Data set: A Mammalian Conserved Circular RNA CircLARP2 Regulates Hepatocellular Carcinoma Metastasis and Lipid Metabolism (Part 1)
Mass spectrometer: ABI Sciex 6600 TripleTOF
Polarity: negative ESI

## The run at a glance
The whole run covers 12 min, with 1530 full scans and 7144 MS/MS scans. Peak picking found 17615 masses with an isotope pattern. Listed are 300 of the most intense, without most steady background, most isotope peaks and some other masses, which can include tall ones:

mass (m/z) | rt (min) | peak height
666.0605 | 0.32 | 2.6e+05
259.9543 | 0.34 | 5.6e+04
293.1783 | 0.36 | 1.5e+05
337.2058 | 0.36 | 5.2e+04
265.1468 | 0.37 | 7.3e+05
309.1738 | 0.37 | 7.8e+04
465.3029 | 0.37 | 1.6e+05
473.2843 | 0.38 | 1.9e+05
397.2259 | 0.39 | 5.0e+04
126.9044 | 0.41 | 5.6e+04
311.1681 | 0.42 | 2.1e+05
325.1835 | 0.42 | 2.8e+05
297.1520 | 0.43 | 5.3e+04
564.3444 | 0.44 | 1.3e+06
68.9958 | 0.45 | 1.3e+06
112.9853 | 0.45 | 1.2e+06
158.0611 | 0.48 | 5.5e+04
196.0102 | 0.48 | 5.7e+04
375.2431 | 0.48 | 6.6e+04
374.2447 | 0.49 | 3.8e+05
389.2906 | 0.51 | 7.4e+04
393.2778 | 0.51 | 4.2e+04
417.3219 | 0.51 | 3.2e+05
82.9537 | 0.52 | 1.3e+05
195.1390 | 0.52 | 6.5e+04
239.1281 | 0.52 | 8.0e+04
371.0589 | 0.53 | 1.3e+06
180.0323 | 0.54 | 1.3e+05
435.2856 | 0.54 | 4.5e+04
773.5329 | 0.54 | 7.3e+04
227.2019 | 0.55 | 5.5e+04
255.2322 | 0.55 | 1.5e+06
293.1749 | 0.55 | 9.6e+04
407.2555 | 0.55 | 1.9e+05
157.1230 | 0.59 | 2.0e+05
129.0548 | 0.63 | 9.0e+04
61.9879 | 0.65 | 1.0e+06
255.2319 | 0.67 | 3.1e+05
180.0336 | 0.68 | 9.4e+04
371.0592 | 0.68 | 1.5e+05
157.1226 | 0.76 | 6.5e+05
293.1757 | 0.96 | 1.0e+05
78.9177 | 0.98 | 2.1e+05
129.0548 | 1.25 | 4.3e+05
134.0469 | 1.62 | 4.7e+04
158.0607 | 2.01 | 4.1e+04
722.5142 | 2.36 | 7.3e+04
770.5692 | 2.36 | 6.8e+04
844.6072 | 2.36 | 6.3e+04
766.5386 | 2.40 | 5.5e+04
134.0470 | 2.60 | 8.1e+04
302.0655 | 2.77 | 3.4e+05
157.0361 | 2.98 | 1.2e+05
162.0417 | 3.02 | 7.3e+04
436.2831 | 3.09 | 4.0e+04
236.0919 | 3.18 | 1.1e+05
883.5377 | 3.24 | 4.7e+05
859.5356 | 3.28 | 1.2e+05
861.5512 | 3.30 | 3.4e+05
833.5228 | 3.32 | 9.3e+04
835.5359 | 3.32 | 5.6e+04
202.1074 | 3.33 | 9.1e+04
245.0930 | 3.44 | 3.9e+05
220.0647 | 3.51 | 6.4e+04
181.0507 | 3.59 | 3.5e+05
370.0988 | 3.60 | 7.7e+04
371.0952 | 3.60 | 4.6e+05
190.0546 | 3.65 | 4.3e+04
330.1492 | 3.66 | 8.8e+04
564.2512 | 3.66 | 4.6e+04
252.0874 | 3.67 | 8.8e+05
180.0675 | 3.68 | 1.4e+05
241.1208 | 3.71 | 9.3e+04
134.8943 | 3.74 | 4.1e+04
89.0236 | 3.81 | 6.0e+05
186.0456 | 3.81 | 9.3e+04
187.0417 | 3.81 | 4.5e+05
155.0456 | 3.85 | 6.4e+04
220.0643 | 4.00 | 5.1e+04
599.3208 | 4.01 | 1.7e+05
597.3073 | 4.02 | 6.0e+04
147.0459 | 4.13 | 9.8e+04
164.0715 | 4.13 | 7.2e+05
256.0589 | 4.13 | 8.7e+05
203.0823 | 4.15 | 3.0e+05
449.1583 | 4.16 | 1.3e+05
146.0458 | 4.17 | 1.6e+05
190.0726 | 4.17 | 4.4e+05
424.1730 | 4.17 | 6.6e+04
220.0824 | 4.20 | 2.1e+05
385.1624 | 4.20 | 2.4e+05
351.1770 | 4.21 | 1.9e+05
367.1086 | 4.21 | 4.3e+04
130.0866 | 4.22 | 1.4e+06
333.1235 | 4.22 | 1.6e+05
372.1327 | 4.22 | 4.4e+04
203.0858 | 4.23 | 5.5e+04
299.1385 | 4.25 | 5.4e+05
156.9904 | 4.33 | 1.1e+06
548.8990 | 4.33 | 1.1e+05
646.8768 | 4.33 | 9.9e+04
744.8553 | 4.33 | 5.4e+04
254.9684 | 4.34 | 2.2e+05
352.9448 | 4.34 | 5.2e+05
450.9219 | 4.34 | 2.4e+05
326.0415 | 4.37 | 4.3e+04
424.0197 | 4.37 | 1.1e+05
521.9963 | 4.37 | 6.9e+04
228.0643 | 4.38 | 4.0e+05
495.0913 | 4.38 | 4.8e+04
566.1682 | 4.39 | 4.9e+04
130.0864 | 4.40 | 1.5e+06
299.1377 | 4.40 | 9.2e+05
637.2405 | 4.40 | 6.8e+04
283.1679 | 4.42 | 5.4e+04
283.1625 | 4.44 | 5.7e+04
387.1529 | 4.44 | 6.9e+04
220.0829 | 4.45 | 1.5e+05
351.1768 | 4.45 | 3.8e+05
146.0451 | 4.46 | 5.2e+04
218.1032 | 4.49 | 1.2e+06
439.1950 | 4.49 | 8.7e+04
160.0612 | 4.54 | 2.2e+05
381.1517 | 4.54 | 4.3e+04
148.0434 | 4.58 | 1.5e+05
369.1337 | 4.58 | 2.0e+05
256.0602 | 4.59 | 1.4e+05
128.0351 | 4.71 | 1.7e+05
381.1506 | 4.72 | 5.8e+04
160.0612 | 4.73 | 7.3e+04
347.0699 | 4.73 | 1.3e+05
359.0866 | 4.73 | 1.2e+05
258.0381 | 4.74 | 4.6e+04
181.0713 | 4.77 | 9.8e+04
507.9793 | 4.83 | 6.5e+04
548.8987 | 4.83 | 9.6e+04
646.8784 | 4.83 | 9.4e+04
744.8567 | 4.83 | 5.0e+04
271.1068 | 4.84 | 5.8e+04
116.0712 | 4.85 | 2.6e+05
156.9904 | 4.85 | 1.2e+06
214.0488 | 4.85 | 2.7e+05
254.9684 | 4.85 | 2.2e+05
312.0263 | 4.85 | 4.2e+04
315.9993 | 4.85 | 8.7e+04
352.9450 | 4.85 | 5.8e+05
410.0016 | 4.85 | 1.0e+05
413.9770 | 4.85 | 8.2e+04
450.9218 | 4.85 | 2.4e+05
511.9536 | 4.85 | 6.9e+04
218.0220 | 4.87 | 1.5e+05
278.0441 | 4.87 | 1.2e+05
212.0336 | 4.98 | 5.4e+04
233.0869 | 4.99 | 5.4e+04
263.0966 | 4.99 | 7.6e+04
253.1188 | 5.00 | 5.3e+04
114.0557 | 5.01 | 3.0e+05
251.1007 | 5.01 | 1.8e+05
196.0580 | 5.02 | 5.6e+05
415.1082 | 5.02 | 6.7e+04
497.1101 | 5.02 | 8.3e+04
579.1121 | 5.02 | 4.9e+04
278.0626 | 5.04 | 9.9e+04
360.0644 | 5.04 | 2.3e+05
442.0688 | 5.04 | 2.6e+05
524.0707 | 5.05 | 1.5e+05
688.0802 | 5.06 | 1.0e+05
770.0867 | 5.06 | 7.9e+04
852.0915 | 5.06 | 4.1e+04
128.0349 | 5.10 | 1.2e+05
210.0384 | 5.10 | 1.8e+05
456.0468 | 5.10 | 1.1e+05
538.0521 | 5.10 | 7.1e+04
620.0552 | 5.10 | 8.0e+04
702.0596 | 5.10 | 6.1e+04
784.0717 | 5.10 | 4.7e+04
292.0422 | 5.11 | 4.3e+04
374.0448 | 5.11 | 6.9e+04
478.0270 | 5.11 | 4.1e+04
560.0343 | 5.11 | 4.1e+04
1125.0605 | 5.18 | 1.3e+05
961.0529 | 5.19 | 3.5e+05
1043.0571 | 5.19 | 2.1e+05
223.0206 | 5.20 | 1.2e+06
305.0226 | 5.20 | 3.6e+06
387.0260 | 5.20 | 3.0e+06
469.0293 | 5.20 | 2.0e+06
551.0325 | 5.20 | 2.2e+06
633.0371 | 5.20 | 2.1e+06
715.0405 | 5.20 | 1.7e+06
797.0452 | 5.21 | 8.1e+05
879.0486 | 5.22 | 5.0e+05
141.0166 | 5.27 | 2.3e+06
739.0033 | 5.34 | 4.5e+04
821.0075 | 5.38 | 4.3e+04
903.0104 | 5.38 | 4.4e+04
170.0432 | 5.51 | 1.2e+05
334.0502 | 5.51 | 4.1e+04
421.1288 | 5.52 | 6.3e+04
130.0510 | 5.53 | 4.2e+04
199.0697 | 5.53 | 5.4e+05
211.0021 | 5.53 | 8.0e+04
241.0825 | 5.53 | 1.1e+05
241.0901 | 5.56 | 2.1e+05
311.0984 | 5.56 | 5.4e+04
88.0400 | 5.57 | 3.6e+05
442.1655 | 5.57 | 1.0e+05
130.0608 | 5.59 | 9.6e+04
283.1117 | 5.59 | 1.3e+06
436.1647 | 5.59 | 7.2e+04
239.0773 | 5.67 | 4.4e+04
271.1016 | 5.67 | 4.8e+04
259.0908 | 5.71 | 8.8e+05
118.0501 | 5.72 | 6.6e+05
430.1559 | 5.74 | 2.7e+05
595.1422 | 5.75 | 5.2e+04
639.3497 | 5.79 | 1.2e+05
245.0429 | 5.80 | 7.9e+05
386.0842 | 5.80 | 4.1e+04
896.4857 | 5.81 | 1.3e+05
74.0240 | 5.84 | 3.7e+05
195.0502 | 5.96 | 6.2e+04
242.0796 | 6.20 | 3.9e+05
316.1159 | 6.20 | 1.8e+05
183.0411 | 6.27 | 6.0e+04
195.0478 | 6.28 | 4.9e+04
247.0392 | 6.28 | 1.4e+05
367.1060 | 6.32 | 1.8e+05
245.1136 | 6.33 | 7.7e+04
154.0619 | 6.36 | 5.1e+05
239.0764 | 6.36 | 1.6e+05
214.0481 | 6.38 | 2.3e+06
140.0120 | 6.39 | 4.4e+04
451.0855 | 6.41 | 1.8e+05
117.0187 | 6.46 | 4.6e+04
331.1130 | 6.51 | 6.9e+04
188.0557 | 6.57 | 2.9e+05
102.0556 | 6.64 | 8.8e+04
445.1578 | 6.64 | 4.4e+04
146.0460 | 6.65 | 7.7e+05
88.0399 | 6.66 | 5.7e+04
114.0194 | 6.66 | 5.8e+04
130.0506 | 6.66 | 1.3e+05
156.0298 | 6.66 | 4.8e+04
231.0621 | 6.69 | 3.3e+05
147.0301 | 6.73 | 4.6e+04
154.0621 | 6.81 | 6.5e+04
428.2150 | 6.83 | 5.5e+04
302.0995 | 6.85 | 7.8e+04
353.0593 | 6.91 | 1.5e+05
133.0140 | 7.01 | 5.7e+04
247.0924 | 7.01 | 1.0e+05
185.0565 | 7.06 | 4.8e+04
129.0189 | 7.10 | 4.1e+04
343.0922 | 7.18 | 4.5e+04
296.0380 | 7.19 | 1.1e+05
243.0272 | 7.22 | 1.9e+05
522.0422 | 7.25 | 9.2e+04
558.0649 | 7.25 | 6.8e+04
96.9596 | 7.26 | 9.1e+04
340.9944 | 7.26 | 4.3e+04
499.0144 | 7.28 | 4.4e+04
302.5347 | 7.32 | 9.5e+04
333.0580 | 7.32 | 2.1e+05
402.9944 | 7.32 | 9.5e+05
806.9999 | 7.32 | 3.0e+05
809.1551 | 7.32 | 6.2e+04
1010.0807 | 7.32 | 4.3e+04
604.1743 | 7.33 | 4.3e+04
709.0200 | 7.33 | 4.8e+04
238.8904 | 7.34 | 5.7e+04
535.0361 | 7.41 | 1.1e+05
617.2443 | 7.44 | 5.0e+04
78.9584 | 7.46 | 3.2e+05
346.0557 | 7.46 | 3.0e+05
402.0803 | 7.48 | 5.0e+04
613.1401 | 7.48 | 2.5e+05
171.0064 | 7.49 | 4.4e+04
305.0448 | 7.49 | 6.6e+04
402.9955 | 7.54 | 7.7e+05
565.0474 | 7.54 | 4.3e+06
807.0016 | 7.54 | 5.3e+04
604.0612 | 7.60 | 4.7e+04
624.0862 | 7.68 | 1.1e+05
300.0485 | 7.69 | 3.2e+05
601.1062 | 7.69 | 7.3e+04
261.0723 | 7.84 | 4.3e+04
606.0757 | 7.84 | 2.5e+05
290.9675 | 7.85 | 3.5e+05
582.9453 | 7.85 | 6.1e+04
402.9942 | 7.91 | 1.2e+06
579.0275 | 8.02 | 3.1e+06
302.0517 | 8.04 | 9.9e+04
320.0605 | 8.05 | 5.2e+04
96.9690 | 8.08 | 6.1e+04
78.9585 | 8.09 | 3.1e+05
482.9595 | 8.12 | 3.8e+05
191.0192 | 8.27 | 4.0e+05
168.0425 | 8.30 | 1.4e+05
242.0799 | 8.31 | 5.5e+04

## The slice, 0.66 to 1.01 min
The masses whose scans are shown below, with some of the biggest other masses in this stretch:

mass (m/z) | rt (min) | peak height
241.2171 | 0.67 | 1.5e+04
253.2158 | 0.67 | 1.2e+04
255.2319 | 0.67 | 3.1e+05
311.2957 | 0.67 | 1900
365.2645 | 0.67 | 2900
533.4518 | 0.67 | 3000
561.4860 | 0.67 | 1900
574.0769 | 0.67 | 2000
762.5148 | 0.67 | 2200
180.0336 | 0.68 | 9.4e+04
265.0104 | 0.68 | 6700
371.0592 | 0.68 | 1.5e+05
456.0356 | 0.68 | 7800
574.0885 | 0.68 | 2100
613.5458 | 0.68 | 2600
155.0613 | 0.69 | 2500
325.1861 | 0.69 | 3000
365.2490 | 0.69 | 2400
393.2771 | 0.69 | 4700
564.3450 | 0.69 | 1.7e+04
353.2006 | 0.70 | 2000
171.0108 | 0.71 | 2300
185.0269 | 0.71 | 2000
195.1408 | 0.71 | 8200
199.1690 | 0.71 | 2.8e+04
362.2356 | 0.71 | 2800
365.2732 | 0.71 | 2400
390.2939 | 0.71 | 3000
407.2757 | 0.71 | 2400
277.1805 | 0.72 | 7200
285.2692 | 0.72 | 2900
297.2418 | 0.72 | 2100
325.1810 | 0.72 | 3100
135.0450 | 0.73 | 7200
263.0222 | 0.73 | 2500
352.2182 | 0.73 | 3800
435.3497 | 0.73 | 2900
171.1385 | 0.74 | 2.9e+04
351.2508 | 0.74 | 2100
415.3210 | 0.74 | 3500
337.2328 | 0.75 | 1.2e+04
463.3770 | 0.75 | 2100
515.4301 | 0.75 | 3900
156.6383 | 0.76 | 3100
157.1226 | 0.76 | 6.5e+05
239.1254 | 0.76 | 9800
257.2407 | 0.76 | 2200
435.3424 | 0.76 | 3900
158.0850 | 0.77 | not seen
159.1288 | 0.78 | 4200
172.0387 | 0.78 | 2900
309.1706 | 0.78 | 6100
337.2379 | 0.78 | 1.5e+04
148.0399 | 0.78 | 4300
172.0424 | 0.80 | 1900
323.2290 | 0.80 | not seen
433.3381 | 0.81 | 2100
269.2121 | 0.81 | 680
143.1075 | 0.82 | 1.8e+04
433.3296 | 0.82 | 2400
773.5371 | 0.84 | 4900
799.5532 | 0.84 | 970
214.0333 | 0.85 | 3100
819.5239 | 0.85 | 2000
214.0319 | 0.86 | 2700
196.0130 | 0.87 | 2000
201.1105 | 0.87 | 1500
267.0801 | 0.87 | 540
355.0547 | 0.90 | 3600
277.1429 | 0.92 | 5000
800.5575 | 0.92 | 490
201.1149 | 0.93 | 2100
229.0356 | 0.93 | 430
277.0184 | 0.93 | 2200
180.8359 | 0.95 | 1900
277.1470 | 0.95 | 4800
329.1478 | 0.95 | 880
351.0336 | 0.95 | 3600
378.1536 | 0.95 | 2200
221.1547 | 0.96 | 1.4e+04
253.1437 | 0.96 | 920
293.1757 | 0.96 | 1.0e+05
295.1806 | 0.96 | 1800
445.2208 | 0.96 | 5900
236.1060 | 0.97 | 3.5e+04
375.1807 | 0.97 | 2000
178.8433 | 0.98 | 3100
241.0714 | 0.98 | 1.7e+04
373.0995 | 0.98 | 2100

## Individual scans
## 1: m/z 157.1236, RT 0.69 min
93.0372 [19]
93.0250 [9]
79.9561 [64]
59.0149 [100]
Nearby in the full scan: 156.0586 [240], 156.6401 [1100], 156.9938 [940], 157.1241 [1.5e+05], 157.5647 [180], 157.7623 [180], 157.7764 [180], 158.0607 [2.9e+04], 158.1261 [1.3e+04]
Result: Ion formula C9H17O2-; adduct and structure open. May be an in-source fragment.
Peaks: 59.0149: C2H3O2- loss of C7H14

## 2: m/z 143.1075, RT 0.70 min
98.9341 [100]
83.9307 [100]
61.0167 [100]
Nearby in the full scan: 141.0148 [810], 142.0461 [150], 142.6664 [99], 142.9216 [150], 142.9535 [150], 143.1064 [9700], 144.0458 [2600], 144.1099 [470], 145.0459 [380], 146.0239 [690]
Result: Best ion formula, uncertain: C8H15O2-. Some main peaks are unassigned, so the spectrum may be mixed.

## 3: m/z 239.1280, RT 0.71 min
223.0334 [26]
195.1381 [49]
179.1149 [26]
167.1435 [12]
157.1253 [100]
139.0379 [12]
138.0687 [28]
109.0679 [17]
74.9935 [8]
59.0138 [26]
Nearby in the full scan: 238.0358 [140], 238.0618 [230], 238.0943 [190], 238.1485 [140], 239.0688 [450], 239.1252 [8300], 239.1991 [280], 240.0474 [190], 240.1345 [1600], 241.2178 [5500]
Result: Elutes with scan 1, and the two masses fit one molecule, C9H18O2, as [M-H]- there and [M-H+CH3COONa]- here. Going by this scan only: Ion formula C13H19O4-; adduct and structure open. This scan alone may not settle the call. Some main peaks are unassigned, so the spectrum may be mixed.

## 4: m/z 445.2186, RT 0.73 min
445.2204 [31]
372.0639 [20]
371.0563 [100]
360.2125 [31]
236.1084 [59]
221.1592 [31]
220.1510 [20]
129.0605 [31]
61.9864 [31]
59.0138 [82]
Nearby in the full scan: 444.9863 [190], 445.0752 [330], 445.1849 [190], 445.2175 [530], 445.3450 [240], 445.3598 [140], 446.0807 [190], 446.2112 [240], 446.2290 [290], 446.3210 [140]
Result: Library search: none. Formula: undetermined. Low-mass fragments fit 59.0138 C2H3O2-. The spectrum may be mixed.

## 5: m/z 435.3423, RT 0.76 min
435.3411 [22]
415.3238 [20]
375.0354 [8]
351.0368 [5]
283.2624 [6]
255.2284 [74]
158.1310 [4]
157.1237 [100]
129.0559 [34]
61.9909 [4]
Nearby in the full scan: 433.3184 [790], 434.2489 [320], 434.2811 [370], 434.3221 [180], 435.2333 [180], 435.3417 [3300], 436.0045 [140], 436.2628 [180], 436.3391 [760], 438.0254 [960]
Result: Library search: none. Formula: undetermined.

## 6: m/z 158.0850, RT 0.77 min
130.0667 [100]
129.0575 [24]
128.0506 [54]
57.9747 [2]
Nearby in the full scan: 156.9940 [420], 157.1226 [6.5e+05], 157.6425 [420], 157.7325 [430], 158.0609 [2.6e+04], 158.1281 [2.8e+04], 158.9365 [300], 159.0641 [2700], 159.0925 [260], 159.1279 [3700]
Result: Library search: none. Formula: undetermined. Low-mass fragments fit 130.0667 C9H8N-, 128.0506 C9H6N-.

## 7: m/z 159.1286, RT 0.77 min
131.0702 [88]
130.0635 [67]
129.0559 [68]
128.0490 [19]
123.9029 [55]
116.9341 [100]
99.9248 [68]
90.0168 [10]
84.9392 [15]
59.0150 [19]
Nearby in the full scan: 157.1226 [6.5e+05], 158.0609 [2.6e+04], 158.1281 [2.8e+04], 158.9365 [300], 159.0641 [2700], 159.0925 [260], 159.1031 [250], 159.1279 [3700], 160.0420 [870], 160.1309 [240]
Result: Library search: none. Formula: undetermined. The spectrum may be mixed.

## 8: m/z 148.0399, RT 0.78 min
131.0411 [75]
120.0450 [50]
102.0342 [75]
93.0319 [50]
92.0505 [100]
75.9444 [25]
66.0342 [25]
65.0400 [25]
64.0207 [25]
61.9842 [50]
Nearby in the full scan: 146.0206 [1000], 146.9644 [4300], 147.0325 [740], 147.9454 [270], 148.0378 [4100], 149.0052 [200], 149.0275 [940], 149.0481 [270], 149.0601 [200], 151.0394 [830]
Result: Ion formula C8H6NO2-; adduct and structure open.

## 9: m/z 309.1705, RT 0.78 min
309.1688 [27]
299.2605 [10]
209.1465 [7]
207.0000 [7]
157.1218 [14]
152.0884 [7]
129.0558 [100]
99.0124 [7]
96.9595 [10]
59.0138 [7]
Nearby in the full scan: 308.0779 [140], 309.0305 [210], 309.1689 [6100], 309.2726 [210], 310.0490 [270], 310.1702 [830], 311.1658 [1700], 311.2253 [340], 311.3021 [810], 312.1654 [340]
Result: Ion C17H25O5-, likely [M-H]- of C17H26O5; structure open. This scan alone may not settle the call.
Peaks: 309.1688: precursor; 129.0558: C6H9O3-; 59.0138: C2H3O2-

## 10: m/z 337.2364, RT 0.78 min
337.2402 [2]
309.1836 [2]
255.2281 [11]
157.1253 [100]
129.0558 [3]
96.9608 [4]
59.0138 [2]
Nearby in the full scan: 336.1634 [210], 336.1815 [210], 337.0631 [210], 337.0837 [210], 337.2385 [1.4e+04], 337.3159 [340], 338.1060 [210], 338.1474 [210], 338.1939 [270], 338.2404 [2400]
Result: Best ion formula, uncertain: C18H34NaO4-. Another ion of the same compound would help confirm this. Some main peaks are unassigned, so the spectrum may be mixed.

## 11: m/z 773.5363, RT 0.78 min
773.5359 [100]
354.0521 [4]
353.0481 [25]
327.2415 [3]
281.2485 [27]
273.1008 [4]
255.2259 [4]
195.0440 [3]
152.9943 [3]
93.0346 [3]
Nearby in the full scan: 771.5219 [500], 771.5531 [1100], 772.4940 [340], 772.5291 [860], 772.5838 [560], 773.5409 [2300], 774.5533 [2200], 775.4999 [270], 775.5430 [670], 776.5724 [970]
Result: PG 18:1_18:1, C42H79O10P, [M-H]-; phosphatidylglycerol (or its isomer BMP) by its class-specific fragments.
Peaks: 773.5359: precursor; 281.2485: C18H33O2-; 93.0346: C6H5O-

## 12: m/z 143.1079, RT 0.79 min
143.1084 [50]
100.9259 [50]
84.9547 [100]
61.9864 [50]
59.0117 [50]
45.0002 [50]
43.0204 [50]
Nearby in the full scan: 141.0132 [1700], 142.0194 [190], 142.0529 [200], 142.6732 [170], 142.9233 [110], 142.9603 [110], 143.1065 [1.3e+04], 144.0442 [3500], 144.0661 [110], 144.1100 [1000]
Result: Ion formula C8H15O2-; adduct and structure open. Some main peaks are unassigned, so the spectrum may be mixed.

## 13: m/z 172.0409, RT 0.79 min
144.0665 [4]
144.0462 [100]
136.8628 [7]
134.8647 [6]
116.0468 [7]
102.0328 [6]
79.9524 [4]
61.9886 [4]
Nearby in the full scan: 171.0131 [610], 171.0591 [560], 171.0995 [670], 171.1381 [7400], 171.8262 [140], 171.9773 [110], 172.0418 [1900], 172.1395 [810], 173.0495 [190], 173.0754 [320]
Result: Ion C10H6NO2-, likely [M-H]- of C10H7NO2; structure open.
Peaks: 144.0462: C9H6NO- loss of CO
Structure candidates for C10H7NO2 [M-H]-, most likely first: 2-quinolinecarboxylic acid, O=C(O)c1ccc2ccccc2n1 (0.22); N-Phenylmaleimide, O=C1C=CC(=O)N1c1ccccc1 (0.06); other (0.72)

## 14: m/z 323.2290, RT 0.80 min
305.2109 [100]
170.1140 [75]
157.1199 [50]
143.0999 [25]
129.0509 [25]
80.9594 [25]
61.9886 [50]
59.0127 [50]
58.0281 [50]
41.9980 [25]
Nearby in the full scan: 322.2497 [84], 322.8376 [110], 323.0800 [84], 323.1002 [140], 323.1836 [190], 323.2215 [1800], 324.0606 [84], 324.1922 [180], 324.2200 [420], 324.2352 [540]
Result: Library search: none. Formula: undetermined. Low-mass fragments fit 59.0127 C2H3O2-.

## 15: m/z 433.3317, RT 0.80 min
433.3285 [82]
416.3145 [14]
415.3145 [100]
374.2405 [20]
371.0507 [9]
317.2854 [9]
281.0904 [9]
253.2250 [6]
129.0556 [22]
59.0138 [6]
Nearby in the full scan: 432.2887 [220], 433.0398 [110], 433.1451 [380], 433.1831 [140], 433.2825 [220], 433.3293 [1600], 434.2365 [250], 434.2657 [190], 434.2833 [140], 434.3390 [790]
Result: Best ion formula, uncertain: C27H45O4-. Some main peaks are unassigned, so the spectrum may be mixed.

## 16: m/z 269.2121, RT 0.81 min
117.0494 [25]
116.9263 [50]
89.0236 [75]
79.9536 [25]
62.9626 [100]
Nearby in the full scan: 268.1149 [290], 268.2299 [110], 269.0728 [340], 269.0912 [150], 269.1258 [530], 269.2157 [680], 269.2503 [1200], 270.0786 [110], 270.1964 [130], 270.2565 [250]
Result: Best ion formula, uncertain: C16H29O3-.

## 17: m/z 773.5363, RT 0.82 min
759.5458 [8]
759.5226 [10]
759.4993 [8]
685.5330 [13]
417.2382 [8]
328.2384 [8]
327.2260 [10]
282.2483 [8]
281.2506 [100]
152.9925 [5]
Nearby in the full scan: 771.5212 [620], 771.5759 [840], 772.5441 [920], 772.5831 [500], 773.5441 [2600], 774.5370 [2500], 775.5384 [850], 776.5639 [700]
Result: Ion C42H78O10P-, likely [M-H]- of C42H79O10P; structure open.
Peaks: 759.5226: C41H76O10P- loss of CH2; 281.2506: C18H33O2-

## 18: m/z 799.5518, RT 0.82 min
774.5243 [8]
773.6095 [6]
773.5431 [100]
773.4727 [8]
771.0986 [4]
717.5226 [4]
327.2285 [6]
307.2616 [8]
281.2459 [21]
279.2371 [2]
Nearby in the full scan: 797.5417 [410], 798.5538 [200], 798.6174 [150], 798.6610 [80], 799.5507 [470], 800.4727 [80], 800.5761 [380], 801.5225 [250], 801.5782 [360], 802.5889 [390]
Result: Best ion formula, uncertain: C44H80O10P-. Some main peaks are unassigned, so the spectrum may be mixed.

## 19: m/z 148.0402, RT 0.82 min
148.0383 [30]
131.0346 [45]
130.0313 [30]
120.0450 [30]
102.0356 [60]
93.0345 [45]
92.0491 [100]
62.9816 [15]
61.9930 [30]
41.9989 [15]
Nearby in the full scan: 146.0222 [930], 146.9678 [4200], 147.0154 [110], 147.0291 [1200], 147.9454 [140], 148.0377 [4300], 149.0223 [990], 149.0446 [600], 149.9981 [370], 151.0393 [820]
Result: Ion formula C8H6NO2-; adduct and structure open.

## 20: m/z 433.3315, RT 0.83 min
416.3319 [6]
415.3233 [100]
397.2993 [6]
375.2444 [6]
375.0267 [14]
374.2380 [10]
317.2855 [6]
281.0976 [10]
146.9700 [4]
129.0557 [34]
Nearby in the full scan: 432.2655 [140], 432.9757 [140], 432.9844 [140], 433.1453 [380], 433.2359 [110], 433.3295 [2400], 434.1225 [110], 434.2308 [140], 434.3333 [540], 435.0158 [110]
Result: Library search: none. Candidate ion formulas, none certain: C27H45O4- 0.92. Top candidate: [M-H]- of C27H46O4. If C27H45O4-: assigned ions: 415.3233 C27H43O3-, 317.2855 C22H37O-, 129.0557 C6H9O3-.

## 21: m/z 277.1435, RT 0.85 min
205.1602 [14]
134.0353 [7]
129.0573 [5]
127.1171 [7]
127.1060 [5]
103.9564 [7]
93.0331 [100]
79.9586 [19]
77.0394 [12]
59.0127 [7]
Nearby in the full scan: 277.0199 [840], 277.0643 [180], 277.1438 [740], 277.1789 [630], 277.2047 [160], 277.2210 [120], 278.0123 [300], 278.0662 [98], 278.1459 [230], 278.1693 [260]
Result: Ion formula C16H21O4-; adduct and structure open. This scan alone may not settle the call. The spectrum may be mixed.

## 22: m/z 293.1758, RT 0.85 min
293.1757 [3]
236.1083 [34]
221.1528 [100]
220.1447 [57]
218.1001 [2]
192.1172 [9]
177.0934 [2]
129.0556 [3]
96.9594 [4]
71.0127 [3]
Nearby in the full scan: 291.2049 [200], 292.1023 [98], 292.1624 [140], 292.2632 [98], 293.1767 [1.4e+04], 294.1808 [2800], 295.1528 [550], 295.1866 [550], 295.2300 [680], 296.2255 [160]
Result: Ion formula C17H25O4-; adduct and structure open. This scan alone may not settle the call.
Peaks: 293.1757: precursor; 221.1528: C14H21O2- loss of C3H4O2

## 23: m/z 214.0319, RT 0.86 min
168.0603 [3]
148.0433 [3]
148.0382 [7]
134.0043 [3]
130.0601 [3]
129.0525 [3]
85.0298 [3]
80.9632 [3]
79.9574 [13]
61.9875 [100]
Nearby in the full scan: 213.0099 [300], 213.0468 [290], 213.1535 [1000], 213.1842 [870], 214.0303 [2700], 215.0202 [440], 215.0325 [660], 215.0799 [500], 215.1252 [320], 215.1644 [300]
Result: Best ion formula, uncertain: C10H9NNaOS-. Another ion of the same compound would help confirm this. Some main peaks are unassigned, so the spectrum may be mixed.

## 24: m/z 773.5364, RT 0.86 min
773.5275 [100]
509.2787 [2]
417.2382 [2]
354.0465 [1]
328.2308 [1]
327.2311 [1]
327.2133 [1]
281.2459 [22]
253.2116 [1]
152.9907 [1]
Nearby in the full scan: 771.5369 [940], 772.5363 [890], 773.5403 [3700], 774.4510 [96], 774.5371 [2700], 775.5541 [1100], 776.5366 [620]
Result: Ion formula C42H78O10P-; adduct and structure open.

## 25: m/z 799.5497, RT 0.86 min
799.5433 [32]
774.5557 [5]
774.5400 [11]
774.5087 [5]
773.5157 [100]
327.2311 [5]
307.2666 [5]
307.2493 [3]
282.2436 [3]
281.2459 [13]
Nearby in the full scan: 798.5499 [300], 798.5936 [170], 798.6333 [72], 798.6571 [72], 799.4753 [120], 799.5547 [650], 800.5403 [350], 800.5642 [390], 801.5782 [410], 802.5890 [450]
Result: Best ion formula, uncertain: C44H80O10P-. Some main peaks are unassigned, so the spectrum may be mixed.

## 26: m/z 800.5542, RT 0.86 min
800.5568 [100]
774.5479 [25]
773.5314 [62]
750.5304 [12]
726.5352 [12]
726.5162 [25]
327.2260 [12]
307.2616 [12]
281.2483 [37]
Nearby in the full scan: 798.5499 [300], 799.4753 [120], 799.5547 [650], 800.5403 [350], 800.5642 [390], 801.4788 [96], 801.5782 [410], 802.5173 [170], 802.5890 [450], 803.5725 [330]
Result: Best ion formula, uncertain: C44H80O10P-. What was isolated is the M+1 isotope of that ion.

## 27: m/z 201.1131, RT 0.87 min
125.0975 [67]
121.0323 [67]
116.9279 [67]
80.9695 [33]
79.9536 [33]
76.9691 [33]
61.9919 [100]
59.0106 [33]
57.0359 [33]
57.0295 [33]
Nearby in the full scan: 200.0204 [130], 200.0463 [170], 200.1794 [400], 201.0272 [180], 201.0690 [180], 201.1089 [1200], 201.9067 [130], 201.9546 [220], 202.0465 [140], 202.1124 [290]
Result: Best ion formula, uncertain: C10H17O4-. Some main peaks are unassigned, so the spectrum may be mixed.

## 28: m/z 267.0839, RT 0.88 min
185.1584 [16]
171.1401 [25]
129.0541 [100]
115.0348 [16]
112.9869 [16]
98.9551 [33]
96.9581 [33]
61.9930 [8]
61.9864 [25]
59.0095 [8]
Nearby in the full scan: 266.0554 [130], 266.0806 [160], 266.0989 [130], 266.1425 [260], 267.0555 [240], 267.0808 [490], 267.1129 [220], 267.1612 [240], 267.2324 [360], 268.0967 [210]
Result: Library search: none. Formula: undetermined.

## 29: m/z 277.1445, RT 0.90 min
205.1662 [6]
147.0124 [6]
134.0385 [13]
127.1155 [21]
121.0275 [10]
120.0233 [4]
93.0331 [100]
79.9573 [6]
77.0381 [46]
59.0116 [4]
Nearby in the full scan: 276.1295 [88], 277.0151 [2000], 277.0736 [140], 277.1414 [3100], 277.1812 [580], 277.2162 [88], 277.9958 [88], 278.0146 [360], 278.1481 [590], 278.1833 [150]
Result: Ion formula C16H21O4-; adduct and structure open. This scan alone may not settle the call.

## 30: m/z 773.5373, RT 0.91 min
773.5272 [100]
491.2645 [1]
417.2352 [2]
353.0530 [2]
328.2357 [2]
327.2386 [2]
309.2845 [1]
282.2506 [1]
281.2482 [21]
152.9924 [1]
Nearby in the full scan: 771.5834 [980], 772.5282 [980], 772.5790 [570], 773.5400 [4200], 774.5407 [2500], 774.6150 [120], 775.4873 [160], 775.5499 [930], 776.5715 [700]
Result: Ion formula C42H78O10P-; adduct and structure open.
Peaks: 773.5272: precursor; 281.2482: C18H33O2-

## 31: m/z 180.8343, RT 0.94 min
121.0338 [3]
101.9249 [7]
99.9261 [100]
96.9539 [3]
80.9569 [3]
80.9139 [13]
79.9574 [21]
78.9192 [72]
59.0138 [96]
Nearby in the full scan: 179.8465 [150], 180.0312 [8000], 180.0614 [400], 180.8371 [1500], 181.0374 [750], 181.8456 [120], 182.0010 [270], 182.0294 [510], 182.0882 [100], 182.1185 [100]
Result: Likely inorganic or metal-containing ion.

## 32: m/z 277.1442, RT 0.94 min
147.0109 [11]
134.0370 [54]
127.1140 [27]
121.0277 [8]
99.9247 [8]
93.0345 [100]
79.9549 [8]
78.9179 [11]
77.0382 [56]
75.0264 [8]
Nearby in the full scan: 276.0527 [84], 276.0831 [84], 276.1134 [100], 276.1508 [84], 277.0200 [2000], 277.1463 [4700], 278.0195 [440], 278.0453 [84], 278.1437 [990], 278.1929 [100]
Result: Tentatively MEHP, CCCCC(CC)COC(=O)c1ccccc1C(=O)O or a related isomer (C16H22O4, [M-H]-). This scan alone may not settle the call.
Peaks: 134.0370: C8H6O2-•; 127.1140: C8H15O-; 93.0345: C6H5O-
Structure candidates for C16H22O4 [M-H]-, most likely first: MEHP, CCCCC(CC)COC(=O)c1ccccc1C(=O)O (0.43); Octyl hydrogen phthalate, CCCCCCCCOC(=O)c1ccccc1C(=O)O (0.18); other (0.39)

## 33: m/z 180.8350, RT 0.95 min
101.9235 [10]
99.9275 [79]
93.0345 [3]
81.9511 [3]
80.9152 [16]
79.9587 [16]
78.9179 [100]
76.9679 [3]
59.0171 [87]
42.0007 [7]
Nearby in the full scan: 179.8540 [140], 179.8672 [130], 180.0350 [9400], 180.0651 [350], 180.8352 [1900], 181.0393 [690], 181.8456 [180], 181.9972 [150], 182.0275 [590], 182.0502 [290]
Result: Likely inorganic or metal-containing ion.

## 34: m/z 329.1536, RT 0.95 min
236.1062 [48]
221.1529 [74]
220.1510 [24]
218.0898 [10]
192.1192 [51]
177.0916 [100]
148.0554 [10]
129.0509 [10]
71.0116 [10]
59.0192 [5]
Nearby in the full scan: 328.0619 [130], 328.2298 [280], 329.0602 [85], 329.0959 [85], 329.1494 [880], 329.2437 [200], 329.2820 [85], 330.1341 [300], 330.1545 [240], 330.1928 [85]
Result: Tentatively CC(C)(C)C1=CC(O)(CCC(=O)O)C=C(C(C)(C)C)C1=O (C17H26O4, [M+Cl]-). Another ion of the same compound would help confirm this.
Peaks: 221.1529: C14H21O2-; 177.0916: C11H13O2-

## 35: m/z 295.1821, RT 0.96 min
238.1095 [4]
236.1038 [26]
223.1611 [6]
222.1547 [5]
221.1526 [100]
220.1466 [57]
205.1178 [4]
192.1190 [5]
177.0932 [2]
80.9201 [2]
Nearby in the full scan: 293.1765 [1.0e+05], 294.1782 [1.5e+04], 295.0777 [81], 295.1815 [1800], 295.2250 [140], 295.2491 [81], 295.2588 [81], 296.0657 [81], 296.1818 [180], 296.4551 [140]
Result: Ion formula C17H25O4-; adduct and structure open. What was isolated is the M+2 isotope of that ion.

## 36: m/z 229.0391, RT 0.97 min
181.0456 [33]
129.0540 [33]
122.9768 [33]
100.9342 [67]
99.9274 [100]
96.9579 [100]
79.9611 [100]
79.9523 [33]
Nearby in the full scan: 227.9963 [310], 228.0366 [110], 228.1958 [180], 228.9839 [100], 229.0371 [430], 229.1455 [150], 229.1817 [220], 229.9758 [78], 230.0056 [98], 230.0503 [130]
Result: Likely inorganic or metal-containing ion. The spectrum may be mixed.

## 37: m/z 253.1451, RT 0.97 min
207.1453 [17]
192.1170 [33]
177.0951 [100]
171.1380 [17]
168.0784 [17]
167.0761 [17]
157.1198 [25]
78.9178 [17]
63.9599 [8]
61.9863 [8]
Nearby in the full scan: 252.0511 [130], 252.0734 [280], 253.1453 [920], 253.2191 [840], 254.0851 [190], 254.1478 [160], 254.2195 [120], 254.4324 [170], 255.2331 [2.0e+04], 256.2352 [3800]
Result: Best ion formula, uncertain: C14H21O4-. Some main peaks are unassigned, so the spectrum may be mixed. The spectrum may be mixed.

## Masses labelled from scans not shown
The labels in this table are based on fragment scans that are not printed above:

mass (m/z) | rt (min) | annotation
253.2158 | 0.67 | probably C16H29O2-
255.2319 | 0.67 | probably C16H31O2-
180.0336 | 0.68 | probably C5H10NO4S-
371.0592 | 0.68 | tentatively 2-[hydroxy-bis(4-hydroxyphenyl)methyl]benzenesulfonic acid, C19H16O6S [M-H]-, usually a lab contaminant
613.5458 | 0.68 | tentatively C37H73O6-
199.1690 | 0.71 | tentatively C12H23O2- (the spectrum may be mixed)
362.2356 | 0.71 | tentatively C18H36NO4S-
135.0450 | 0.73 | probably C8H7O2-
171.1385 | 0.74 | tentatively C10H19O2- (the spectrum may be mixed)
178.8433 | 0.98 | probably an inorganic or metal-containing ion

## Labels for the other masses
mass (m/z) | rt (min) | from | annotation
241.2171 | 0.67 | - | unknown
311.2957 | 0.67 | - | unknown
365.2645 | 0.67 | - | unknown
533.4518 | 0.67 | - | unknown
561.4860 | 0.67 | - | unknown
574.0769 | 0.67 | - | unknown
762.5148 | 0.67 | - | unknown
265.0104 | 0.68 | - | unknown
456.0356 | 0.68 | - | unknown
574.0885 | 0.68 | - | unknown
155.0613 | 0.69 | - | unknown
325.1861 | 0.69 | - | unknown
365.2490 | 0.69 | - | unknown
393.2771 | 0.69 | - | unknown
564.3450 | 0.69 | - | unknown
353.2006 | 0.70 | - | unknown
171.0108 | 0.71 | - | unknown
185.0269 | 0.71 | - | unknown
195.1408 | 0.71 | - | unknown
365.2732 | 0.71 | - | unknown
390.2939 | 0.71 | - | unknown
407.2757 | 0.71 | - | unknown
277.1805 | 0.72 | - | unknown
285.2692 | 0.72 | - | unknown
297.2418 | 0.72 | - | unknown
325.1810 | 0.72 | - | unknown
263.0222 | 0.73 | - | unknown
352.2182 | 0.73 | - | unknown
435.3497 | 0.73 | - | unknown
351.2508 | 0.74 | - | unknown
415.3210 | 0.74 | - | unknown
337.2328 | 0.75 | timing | probably [2M+Na-2H]- of the molecule that gives 157.1226 (C9H18O2)
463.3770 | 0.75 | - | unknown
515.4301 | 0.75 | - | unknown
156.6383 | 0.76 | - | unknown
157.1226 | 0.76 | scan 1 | C9H17O2-, which with 239.1254 and 337.2328 fits [M-H]- of C9H18O2
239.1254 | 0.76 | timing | probably [M-H+CH3COONa]- of the molecule that gives 157.1226 (C9H18O2)
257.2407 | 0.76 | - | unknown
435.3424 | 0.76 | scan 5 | unknown
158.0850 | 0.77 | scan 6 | unknown
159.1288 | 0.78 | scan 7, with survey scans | probably an isotope peak of 157.1226
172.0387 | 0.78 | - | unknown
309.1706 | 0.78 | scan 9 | probably C17H26O5 [M-H]-
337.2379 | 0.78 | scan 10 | tentatively C18H34NaO4- (the spectrum may be mixed)
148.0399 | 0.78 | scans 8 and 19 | probably C8H6NO2-
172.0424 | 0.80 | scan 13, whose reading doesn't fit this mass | unknown
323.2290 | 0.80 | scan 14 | unknown
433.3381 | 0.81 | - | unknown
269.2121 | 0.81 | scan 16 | tentatively C16H29O3-
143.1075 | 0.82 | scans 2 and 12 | tentatively C8H15O2- (the spectrum may be mixed)
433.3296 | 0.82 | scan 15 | tentatively C27H45O4- (the spectrum may be mixed)
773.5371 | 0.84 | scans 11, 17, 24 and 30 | PG 18:1_18:1 or its isomer BMP, C42H79O10P [M-H]-
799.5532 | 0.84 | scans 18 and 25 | tentatively C44H80O10P- (the spectrum may be mixed)
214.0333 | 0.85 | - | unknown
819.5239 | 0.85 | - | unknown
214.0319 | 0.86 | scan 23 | tentatively C10H9NNaOS- (the spectrum may be mixed)
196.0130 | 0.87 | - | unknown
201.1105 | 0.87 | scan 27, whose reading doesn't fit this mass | unknown
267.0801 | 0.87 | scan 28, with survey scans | probably an isotope peak of 265.0854
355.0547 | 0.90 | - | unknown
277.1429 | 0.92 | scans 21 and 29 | probably C16H21O4- (the spectrum may be mixed)
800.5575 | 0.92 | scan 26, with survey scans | probably an isotope peak of 799.5532
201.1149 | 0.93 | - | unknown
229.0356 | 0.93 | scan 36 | probably an inorganic or metal-containing ion
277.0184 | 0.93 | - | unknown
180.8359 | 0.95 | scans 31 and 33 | probably an inorganic or metal-containing ion
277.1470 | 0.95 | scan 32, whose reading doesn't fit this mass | unknown
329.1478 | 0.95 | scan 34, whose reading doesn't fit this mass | unknown
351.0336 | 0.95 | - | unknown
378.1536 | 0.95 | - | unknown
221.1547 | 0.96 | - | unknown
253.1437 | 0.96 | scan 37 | tentatively C14H21O4- (the spectrum may be mixed)
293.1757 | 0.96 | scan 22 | probably C17H25O4-
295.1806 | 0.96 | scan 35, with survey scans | probably an isotope peak of 293.1757
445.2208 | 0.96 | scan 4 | unknown
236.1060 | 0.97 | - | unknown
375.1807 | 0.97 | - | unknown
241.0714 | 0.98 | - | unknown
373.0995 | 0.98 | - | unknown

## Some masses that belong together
- At 0.76 min, 3 masses probably come from one molecule, C9H18O2: 157.1226 [M-H]-, 239.1254 [M-H+CH3COONa]- and 337.2328 [2M+Na-2H]-.